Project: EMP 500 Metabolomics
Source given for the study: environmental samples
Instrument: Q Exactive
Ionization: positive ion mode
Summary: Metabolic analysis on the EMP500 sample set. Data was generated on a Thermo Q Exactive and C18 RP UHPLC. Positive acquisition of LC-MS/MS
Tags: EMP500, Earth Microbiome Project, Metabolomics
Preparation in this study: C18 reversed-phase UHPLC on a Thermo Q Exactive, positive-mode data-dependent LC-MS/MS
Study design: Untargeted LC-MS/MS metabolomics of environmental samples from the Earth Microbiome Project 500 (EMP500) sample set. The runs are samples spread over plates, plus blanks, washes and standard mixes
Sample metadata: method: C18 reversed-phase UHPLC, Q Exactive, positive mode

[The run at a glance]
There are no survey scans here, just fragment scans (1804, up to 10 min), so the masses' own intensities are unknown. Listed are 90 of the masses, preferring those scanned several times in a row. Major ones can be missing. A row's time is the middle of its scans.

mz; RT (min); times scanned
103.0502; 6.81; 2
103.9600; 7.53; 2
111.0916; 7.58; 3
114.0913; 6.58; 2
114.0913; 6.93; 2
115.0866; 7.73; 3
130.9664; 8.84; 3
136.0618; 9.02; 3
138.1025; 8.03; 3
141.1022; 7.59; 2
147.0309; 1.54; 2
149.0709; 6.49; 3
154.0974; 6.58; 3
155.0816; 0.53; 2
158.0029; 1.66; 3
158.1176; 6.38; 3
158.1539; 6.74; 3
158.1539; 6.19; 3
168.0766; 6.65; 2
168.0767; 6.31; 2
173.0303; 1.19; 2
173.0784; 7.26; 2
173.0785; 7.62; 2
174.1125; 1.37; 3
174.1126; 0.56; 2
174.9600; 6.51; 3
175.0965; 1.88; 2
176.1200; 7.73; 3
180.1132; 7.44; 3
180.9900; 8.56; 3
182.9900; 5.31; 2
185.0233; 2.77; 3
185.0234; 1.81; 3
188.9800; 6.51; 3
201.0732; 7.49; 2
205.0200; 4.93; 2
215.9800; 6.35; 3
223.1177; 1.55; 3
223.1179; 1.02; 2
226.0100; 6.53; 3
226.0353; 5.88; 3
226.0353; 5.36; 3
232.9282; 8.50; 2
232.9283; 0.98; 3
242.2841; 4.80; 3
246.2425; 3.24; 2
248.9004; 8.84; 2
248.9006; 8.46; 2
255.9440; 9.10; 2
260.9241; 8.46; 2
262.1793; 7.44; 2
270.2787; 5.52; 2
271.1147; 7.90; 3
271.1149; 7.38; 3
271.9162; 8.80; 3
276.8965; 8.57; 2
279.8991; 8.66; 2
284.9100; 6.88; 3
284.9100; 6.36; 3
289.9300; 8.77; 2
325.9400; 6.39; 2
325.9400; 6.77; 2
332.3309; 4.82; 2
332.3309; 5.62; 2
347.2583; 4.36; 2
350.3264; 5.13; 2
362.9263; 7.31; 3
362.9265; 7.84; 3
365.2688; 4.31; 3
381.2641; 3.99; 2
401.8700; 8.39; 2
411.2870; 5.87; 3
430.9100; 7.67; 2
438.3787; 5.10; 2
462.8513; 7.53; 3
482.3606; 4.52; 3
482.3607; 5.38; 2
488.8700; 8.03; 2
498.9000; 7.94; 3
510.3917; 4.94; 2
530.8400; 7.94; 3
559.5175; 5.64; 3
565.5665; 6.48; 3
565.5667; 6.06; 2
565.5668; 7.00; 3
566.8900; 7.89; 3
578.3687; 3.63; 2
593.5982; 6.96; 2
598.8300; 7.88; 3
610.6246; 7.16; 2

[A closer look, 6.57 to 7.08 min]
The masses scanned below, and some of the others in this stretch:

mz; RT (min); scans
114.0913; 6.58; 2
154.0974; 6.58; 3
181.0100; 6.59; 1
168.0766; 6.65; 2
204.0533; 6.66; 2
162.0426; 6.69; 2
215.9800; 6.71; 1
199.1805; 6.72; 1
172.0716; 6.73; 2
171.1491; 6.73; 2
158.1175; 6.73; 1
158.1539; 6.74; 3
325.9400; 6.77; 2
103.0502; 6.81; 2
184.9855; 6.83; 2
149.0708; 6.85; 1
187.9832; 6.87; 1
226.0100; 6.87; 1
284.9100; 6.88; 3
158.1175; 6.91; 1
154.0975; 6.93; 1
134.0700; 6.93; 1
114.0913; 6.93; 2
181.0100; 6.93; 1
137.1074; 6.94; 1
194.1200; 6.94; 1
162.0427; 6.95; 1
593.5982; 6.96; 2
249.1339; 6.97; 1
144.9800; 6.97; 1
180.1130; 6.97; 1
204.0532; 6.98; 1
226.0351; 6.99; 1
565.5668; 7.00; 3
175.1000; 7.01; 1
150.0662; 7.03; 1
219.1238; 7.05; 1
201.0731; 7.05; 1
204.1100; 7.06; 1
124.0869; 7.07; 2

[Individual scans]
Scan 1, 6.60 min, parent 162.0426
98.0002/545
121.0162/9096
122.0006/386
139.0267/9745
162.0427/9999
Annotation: Likely calcium adduct ion: CaC2H10N4O2+. Estimated probability 0.67.

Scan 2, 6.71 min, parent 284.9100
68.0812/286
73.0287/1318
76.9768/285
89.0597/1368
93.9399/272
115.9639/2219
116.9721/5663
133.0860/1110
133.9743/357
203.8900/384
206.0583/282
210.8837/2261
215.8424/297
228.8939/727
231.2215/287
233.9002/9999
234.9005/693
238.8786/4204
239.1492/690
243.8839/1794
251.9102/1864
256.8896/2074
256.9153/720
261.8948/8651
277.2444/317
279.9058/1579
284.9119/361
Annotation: Likely inorganic or metal-containing ion. Estimated probability 0.80.

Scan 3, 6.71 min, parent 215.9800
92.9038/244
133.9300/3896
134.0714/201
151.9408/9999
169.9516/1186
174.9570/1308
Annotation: Likely inorganic or metal-containing ion. Estimated probability 0.80.

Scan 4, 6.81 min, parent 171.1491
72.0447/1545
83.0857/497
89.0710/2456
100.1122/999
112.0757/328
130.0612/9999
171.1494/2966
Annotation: Fragment formulas: 100.1122 C6H14N+, 89.0710 C3H9N2O+, 83.0857 C6H11+, 72.0447 C3H6NO+. Likely formula C9H18N2O ([M+H]+, ion C9H19N2O+). Much of the strong signal is not assigned to this ion.

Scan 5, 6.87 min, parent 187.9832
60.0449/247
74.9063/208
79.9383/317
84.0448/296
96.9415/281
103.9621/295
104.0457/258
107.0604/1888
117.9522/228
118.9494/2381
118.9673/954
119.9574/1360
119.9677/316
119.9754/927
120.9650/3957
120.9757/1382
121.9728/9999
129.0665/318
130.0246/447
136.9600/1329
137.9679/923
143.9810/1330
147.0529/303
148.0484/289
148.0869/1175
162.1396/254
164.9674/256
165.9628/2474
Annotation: Likely inorganic or metal-containing ion. Estimated probability 0.80.

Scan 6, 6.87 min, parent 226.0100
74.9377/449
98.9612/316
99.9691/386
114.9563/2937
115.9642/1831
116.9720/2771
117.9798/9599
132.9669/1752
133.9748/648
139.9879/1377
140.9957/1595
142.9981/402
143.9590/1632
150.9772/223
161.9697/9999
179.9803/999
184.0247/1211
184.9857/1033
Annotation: Likely inorganic or metal-containing ion. Estimated probability 0.80.

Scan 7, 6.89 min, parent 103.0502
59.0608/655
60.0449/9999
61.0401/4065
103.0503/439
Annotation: Precursor loses C2H2O to 61.0401, HNCO to 60.0449. Assigned ions: 60.0449 C2H6NO+, 59.0608 C2H7N2+. Likely Acetylurea, CC(=O)NC(N)=O (C3H6N2O2, [M+H]+). Estimated probability 0.80.
Ranked candidates for C3H6N2O2 [M+H]+:
Acetylurea, CC(=O)NC(N)=O: 80%
something else: 20%

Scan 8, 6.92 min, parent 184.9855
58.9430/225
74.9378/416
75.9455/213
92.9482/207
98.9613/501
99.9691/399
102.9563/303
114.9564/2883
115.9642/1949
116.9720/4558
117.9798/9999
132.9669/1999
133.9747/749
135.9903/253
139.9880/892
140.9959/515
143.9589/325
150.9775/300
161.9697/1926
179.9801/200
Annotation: Likely inorganic or metal-containing ion. Estimated probability 0.80.

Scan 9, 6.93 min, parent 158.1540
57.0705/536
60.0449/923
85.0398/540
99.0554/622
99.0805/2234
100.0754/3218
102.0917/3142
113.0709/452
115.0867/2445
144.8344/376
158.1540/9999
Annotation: Precursor loses C4H8 to 102.0917, C3H9N to 99.0805. Assigned ions: 102.0917 C5H12NO+, 100.0754 C5H10NO+, 99.0805 C6H11O+, 60.0449 C2H6NO+. Likely formula C9H19NO ([M+H]+, ion C9H20NO+). Estimated probability 0.90.
Ranked candidates for C9H19NO [M+H]+:
N,N-dibutylformamide, CCCCN(C=O)CCCC: 8%
N-heptylacetamide, CCCCCCCNC(C)=O: 5%
3-methyl-N-propylpentanamide, CCCNC(=O)CC(C)CC: 5%
something else: 82%

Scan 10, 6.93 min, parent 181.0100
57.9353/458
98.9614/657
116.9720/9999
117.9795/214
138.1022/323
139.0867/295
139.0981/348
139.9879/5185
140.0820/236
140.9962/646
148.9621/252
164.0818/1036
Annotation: Likely inorganic or metal-containing ion. This scan alone may not settle the call. Estimated probability 0.78.

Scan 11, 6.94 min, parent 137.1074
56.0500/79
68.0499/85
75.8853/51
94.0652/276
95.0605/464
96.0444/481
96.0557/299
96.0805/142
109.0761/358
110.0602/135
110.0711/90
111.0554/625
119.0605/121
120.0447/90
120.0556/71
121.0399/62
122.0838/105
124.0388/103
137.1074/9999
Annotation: Precursor loses C2H4 to 109.0761, C3H6 to 95.0605. Fragment formulas: 109.0761 C6H9N2+, 95.0605 C5H7N2+, 94.0652 C6H8N+. Ion formula C8H13N2+; adduct and structure open.

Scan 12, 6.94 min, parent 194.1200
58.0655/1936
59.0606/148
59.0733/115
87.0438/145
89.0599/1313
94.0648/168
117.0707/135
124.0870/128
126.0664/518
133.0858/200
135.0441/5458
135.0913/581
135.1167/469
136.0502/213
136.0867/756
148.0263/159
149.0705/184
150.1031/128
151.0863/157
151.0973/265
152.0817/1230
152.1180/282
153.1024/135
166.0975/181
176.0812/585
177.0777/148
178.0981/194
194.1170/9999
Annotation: Peaks explained: 135.0441 C8H7O2+, 58.0655 C3H8N+. Likely formula C11H15NO2 ([M+H]+, ion C11H16NO2+). Estimated probability 0.88.

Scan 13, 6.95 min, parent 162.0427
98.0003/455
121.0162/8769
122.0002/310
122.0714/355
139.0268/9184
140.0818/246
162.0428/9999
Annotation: Ion formula C6H9KN3+; adduct and structure open. Another ion of the same compound would help confirm this.

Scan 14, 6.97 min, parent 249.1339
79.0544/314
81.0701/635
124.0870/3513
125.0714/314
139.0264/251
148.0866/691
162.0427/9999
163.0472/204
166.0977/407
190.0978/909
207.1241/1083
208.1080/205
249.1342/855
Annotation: Precursor loses C2H2O to 207.1241. Ion formula probably C12H17N4O2+. Another ion of the same compound would help confirm this. Estimated probability 0.62.

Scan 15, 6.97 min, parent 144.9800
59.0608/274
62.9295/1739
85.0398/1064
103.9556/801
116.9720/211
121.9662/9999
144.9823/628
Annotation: Likely inorganic or metal-containing ion. This scan alone may not settle the call. Estimated probability 0.76.

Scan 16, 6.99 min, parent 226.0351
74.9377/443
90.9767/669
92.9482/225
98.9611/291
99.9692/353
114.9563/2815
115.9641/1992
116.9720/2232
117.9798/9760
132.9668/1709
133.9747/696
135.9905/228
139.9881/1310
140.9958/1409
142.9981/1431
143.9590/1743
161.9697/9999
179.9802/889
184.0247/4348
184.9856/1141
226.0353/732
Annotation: Likely inorganic or metal-containing ion. Estimated probability 0.80.

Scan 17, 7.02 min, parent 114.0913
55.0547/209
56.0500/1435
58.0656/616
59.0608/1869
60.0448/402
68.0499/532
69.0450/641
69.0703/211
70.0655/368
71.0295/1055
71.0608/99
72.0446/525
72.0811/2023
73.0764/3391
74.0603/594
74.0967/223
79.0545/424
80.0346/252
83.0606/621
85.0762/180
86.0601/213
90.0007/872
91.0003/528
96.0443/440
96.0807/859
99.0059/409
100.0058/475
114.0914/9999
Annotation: Precursor loses H2O to 96.0807, C2H2O to 72.0811, C3H6 to 72.0446, C2H6O to 68.0499. Peaks explained: 96.0807 C6H10N+, 72.0811 C4H10N+, 58.0656 C3H8N+, 56.0500 C3H6N+. Likely formula C6H11NO ([M+H]+, ion C6H12NO+).

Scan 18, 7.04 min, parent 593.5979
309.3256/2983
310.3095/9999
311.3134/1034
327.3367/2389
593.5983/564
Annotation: Assigned ions: 310.3095 C20H40NO+, 309.3256 C20H41N2+. [M+H]+ of C38H76N2O2; probably CCCCCCCCCCCCCCCCCC(=O)NCCNC(=O)CCCCCCCCCCCCCCCCC or a near isomer. Estimated probability 0.75. Class: Fatty Acyls.

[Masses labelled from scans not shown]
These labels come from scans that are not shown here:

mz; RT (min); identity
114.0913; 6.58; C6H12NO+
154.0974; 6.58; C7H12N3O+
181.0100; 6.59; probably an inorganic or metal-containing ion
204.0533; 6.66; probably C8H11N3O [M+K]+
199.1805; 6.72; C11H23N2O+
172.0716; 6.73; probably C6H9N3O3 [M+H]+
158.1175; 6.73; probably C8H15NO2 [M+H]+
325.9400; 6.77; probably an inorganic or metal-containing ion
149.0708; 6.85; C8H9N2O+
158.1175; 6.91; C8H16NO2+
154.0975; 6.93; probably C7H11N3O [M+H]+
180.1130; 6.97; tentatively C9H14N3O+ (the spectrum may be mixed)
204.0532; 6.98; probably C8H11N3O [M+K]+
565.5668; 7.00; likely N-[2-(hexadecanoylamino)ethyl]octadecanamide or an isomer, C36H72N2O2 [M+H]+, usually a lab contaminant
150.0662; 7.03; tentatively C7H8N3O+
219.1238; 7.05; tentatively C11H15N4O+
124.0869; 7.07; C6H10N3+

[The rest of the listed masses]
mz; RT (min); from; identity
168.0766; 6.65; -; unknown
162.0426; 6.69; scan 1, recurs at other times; probably a calcium adduct ion (perhaps background, or a peak's tail)
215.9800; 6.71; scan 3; probably an inorganic or metal-containing ion
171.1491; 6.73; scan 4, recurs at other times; probably C9H18N2O [M+H]+ (the spectrum may be mixed) (perhaps background, or a peak's tail)
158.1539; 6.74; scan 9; probably C9H19NO [M+H]+
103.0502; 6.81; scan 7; likely Acetylurea, C3H6N2O2 [M+H]+
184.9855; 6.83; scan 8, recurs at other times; probably an inorganic or metal-containing ion (perhaps background, or a peak's tail)
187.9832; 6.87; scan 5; probably an inorganic or metal-containing ion
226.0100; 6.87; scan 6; probably an inorganic or metal-containing ion
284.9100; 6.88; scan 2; probably an inorganic or metal-containing ion
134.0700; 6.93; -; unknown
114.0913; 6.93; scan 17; probably C6H11NO [M+H]+
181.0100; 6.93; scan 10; probably an inorganic or metal-containing ion
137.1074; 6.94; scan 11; probably C8H13N2+
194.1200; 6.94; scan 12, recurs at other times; probably C11H15NO2 [M+H]+ (perhaps background, or a peak's tail)
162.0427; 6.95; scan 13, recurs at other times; probably C6H9KN3+ (perhaps background, or a peak's tail)
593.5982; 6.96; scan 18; likely CCCCCCCCCCCCCCCCCC(=O)NCCNC(=O)CCCCCCCCCCCCCCCCC or an isomer, C38H76N2O2 [M+H]+, usually a lab contaminant
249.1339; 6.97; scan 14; tentatively C12H17N4O2+
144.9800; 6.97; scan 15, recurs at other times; probably an inorganic or metal-containing ion (perhaps background, or a peak's tail)
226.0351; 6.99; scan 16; probably an inorganic or metal-containing ion
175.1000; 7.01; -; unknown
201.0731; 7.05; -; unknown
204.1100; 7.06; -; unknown